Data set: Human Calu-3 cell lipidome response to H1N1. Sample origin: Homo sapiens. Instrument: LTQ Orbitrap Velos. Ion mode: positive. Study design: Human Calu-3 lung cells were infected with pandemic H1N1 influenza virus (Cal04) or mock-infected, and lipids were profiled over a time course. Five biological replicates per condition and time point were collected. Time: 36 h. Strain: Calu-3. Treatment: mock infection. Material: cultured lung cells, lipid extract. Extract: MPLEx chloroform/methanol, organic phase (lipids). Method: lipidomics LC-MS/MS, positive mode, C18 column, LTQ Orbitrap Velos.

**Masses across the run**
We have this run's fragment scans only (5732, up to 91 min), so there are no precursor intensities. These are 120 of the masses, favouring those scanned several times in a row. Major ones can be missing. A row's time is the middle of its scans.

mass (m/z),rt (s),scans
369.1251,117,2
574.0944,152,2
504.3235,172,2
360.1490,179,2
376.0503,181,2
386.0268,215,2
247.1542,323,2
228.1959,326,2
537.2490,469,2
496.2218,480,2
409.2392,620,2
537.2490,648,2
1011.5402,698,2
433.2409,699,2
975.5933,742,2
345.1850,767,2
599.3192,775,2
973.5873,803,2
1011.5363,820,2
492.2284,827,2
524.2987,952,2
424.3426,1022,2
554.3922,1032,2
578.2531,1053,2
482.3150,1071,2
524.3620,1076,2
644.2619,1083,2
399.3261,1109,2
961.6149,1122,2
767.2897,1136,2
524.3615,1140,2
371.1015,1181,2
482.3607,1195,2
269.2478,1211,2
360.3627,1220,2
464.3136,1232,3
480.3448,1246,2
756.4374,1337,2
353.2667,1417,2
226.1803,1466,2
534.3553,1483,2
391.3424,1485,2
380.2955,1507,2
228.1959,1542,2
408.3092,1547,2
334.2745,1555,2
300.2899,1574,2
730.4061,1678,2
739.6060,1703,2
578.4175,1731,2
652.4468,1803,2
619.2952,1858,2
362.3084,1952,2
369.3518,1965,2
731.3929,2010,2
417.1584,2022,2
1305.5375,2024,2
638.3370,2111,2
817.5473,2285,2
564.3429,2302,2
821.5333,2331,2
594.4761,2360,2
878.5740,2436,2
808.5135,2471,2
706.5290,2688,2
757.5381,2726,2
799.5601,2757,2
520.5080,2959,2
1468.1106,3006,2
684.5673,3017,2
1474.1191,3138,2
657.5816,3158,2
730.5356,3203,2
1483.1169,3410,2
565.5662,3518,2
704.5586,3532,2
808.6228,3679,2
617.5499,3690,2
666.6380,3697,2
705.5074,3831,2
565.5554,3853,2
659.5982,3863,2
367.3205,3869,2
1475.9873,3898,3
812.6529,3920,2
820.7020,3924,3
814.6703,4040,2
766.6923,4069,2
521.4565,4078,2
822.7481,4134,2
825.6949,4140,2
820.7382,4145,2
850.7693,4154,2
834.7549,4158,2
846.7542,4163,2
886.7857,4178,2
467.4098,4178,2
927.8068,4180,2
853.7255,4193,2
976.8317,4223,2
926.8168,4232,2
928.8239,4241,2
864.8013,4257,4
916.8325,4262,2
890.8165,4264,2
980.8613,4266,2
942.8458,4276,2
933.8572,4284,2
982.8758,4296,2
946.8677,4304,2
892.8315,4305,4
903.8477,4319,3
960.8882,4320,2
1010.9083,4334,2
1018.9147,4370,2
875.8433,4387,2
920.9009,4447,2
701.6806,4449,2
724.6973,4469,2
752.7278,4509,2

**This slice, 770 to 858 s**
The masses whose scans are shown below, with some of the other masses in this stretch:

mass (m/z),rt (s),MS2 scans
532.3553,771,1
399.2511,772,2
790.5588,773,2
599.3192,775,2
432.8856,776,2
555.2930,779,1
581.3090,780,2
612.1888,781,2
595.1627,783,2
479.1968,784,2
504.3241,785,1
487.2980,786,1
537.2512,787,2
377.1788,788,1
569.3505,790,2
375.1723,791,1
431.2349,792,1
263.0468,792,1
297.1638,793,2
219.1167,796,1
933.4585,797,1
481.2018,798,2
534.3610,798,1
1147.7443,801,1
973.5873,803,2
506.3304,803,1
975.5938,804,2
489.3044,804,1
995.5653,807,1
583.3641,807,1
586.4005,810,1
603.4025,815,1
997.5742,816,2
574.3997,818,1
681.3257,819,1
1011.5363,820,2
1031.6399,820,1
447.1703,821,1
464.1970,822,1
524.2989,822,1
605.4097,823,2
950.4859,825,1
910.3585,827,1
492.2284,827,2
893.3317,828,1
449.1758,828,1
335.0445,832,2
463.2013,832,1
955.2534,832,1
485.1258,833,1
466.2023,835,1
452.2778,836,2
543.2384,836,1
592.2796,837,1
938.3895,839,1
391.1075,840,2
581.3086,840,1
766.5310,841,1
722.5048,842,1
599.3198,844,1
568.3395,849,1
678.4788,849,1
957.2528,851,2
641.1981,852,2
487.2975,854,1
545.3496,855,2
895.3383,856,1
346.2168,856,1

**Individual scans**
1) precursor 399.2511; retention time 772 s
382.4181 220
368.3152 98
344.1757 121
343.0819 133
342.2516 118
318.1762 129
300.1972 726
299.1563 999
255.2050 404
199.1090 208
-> Best ion formula, uncertain: C18H40O7P+. Much of the strong signal is not assigned to this ion.

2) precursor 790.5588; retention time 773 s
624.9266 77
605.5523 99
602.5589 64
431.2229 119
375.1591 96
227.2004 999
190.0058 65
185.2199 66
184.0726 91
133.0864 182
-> Best ion formula, uncertain: C42H81NO10P+. This scan alone may not settle the call. Confidence 0.73.
Peak assignments: 184.0726 C5H15NO4P+ | 227.2004 C14H27O2+ | 605.5523 C39H73O4+ loss of C3H8NO6P

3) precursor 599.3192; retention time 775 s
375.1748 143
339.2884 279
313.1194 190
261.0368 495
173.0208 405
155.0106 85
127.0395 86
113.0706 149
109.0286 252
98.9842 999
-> Tentatively the lipid LPI 18:1 (C27H51O12P, [M+H]+). Confidence 0.58.
Peak assignments: 98.9842 H4O4P+ | 109.0286 C6H5O2+ | 127.0395 C6H7O3+ | 155.0106 C3H8O5P+ | 173.0208 C3H10O6P+ | 261.0368 C6H14O9P+ | 313.1194 C15H22O5P+ | 339.2884 C21H39O3+

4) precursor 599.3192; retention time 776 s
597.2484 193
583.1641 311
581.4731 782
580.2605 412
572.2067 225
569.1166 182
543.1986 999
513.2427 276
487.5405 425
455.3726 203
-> Best ion formula, uncertain: C32H48NaO9+.

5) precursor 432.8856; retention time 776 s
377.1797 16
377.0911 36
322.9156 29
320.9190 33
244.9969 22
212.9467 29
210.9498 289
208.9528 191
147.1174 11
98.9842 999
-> Likely inorganic or metal-containing ion. Confidence 0.80.

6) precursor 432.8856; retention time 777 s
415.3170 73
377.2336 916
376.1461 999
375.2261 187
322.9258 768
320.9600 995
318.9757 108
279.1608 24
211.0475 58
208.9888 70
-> Likely inorganic or metal-containing ion. This scan alone may not settle the call. Confidence 0.78.

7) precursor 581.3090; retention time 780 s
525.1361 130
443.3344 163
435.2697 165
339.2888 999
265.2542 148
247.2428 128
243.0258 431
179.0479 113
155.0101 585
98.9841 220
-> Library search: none. No formula scored well.

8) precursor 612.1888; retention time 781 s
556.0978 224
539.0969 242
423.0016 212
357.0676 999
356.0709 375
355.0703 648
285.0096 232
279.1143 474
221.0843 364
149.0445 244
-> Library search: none. No formula scored well. Small ions: 149.0445 C5H9O5+.

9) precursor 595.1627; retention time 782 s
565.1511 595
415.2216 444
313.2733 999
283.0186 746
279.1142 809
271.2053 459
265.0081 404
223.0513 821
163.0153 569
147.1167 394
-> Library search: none. No formula scored well. Precursor loses CH2O to 565.1511. Small ions: 147.1167 C11H15+.

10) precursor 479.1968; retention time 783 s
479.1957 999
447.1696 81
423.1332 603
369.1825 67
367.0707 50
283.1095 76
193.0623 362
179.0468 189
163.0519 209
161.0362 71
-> Best ion formula, uncertain: C21H37O8P2+. Confidence 0.58.
Peak assignments: 161.0362 C6H10O3P+ | 163.0519 C6H12O3P+ | 179.0468 C6H12O4P+ | 193.0623 C7H14O4P+ | 283.1095 C14H20O4P+ loss of C7H17O4P | 367.0707 C13H21O8P2+ loss of C8H16 | 369.1825 C19H30O5P+ loss of C2H7O3P | 423.1332 C17H29O8P2+ loss of C4H8 | 447.1696 C20H33O7P2+ loss of CH4O | 479.1957 C21H37O8P2+ precursor

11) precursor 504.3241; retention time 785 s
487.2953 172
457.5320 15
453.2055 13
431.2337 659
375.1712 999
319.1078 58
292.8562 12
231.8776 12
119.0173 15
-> Best ion formula, uncertain: C29H47NO4P+. Confidence 0.59.
Chance of each structure for C29H43O4P [M+NH4]+: 38% CC(C)(C)c1cc2c(c(C(C)(C)C)c1)OP(=O)(O)Oc1c(cc(C(C)(C)C)cc1C(C)(C)C)C2 | 62% something else
Peak assignments: 375.1712 C21H28O4P+ loss of C8H19N | 431.2337 C25H36O4P+ loss of C4H11N | 487.2953 C29H44O4P+ loss of NH3

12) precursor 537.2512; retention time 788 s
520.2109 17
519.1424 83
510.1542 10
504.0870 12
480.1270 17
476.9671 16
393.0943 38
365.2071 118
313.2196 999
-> Likely siloxane background ion. This scan alone may not settle the call. Confidence 0.87.

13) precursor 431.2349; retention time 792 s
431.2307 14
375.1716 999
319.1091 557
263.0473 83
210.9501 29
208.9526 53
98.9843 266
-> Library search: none. Candidate ion formulas, none certain: C25H36O4P+, score 0.31. Precursor loses C4H8 to 375.1716.

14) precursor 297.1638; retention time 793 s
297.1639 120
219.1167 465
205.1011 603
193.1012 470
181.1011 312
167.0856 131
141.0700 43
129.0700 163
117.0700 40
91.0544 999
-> Composition C23H21+; not identified further. Confidence 0.94.
Peak assignments: 91.0544 C7H7+ | 117.0700 C9H9+ loss of C14H12 | 129.0700 C10H9+ loss of C13H12 | 141.0700 C11H9+ loss of C12H12 | 167.0856 C13H11+ loss of C10H10 | 181.1011 C14H13+ loss of C9H8 | 193.1012 C15H13+ loss of C8H8 | 205.1011 C16H13+ loss of C7H8 | 219.1167 C17H15+ loss of C6H6 | 297.1639 C23H21+ precursor

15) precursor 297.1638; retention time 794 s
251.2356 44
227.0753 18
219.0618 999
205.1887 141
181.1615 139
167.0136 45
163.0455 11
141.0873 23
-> Composition C23H21+; not identified further. This scan alone may not settle the call. Much of the strong signal is not assigned to this ion.

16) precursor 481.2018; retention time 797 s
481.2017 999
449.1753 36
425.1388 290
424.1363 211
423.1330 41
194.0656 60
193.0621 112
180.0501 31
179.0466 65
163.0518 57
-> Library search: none. No formula scored well. Precursor loses CH4O to 449.1753, C4H8 to 425.1388.

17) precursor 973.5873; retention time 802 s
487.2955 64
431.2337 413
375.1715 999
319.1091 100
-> Best ion formula, uncertain: C58H87O8P2+. Confidence 0.83.
Peak assignments: 319.1091 C17H20O4P+ | 375.1715 C21H28O4P+

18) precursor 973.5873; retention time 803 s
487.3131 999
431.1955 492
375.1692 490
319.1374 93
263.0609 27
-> Best ion formula, uncertain: C58H87O8P2+. This scan alone may not settle the call. Confidence 0.82.
Peak assignments: 375.1692 C14H33O7P2+ | 431.1955 C17H37O8P2+

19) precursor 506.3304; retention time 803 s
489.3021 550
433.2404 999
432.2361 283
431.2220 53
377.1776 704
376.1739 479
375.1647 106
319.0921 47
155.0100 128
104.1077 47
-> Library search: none. Candidate ion formulas, none certain: C23H49NNaO9+, score 0.11. Precursor loses NH3 to 489.3021.

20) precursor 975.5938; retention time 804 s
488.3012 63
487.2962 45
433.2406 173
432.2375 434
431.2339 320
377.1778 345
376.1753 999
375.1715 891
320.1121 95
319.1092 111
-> Best ion formula, uncertain: C58H87O8P2+. The selected precursor is its M+2 isotope peak. Confidence 0.80.

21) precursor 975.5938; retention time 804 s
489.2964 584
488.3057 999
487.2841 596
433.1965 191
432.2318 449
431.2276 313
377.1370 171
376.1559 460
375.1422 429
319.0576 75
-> Best ion formula, uncertain: C58H87O8P2+. The selected precursor is its M+2 isotope peak. Confidence 0.79.

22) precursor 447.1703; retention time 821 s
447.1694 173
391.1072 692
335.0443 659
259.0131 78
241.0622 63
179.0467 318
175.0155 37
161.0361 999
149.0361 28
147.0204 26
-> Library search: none. Candidate ion formulas, none certain: C20H33O7P2+, score 0.29. Precursor loses C4H8 to 391.1072.

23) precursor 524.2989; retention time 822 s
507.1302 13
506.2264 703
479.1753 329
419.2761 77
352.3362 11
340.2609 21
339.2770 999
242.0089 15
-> Composition C24H47NO9P+; not identified further. This scan alone may not settle the call. Much of the strong signal is not assigned to this ion.

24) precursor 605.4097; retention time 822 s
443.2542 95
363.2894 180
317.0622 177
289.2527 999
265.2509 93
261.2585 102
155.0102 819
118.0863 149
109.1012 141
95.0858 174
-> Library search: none. No formula scored well. Small ions: 118.0863 C5H12NO2+, 109.1012 C8H13+, 95.0858 C7H11+.

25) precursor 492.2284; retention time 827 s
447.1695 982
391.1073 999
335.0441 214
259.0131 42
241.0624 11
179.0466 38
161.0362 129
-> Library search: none. Candidate ion formulas, none certain: C22H40NO7P2+, score 0.17. Precursor loses C2H7N to 447.1695.

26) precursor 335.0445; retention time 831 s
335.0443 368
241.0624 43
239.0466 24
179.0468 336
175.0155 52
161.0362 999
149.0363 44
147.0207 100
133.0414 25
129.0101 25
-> Likely metal adduct ion. Confidence 0.74.

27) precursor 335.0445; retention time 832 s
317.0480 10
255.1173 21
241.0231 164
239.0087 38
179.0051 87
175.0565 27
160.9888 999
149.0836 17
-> Likely metal adduct ion. This scan alone may not settle the call. Confidence 0.72.

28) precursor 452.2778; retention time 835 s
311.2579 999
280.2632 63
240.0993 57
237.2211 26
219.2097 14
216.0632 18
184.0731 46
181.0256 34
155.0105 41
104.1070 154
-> [M+H]+ of LPE 16:1, C21H42NO7P (rule-based lipid annotation). The chain is known only by its carbons and double bonds.
Peak assignments: 155.0105 C3H8O5P+ | 240.0993 C8H19NO5P+ | 280.2632 C18H34NO+ loss of C3H9O6P | 311.2579 C19H35O3+ loss of C2H8NO4P

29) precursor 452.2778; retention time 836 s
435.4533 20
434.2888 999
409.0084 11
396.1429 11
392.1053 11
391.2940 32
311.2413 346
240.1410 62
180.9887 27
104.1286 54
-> Composition C21H43NO7P+; not identified further. This scan alone may not settle the call. Much of the strong signal is not assigned to this ion.

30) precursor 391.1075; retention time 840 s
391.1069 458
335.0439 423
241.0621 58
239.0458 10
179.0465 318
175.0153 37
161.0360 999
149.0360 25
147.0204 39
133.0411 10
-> Likely metal adduct ion. Confidence 0.65.

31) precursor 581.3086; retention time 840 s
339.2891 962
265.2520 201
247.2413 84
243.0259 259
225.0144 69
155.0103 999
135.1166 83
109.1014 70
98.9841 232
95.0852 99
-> C27H50O11P+; most likely C27H51O12P as [M+H-H2O]+. No structure assigned. Confidence 0.95.
Peak assignments: 95.0852 C7H11+ | 98.9841 H4O4P+ | 109.1014 C8H13+ | 135.1166 C10H15+ | 155.0103 C3H8O5P+ | 243.0259 C6H12O8P+ | 247.2413 C18H31+ | 265.2520 C18H33O+ | 339.2891 C21H39O3+

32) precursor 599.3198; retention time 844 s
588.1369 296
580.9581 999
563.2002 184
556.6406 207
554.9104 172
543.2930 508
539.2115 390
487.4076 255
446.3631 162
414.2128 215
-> Best ion formula, uncertain: C27H52O12P+. Another ion of the same compound would help confirm this.

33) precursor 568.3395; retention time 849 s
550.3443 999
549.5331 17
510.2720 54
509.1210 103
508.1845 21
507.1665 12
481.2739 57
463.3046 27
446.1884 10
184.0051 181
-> Composition C30H51NO7P+; not identified further. This scan alone may not settle the call. Much of the strong signal is not assigned to this ion.

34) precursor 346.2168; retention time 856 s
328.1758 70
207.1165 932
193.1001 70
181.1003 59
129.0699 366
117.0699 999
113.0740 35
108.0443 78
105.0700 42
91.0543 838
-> Best ion formula, uncertain: C24H28NO+. Confidence 0.60.
Peak assignments: 91.0543 C7H7+ | 105.0700 C8H9+ | 108.0443 C6H6NO+ | 117.0699 C9H9+ | 129.0699 C10H9+ | 181.1003 C14H13+ loss of C10H15NO | 207.1165 C16H15+ loss of C8H13NO

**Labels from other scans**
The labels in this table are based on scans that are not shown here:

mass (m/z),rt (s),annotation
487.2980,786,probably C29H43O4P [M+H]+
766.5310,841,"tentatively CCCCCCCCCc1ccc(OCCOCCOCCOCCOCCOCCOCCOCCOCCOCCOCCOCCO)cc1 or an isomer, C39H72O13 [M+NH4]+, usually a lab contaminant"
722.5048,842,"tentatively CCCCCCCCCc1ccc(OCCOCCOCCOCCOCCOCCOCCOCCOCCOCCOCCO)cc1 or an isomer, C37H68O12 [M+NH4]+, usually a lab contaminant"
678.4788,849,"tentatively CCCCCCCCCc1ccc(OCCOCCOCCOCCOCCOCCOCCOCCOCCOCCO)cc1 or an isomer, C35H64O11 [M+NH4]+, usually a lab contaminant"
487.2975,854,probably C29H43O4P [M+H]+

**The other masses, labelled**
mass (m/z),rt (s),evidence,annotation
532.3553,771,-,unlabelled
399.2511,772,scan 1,tentatively C18H40O7P+ (the spectrum may be mixed)
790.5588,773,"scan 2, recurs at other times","tentatively C42H81NO10P+ (perhaps background, or a peak's tail)"
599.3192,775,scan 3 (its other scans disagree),"tentatively LPI 18:1, C27H51O12P [M+H]+"
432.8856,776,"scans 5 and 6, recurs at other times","probably an inorganic or metal-containing ion (perhaps background, or a peak's tail)"
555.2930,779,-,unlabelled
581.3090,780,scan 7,unlabelled
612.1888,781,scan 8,unlabelled
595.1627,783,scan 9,unlabelled
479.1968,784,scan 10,tentatively C21H37O8P2+
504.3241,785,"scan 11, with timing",probably [M+NH4]+ of the molecule that gives 487.2980 (C29H43O4P)
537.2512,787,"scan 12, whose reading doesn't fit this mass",unlabelled
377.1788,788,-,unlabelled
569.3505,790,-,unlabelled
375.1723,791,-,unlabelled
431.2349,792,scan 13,unlabelled
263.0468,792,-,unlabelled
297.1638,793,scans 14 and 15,C23H21+
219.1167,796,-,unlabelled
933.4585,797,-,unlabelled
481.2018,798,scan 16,unlabelled
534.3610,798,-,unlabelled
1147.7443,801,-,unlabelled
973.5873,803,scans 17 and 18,tentatively C58H87O8P2+
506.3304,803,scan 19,unlabelled
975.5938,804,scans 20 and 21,perhaps an isotope peak of C58H87O8P2+
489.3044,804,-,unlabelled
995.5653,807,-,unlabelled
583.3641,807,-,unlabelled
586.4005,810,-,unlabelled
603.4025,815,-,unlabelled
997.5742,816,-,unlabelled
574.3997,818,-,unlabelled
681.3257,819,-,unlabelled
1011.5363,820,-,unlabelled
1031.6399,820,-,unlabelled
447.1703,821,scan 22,unlabelled
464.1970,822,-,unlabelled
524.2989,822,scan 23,probably C24H47NO9P+ (the spectrum may be mixed)
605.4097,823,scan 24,unlabelled
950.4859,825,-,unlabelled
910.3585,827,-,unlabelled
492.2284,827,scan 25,unlabelled
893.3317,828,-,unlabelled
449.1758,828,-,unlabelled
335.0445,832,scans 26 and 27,probably a metal adduct ion
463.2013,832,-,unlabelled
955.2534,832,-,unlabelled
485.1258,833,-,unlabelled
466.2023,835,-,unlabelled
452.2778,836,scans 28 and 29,"LPE 16:1, C21H42NO7P [M+H]+"
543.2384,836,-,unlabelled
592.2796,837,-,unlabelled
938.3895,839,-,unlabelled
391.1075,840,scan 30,probably a metal adduct ion
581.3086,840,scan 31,probably C27H51O12P [M+H-H2O]+
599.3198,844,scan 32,tentatively C27H52O12P+
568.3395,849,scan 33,probably C30H51NO7P+ (the spectrum may be mixed)
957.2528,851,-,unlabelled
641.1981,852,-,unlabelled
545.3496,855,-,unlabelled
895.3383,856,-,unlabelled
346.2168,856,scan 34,tentatively C24H28NO+

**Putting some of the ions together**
- At 786 s, 2 masses probably come from one molecule, C29H43O4P: 487.2980 [M+H]+ and 504.3241 [M+NH4]+.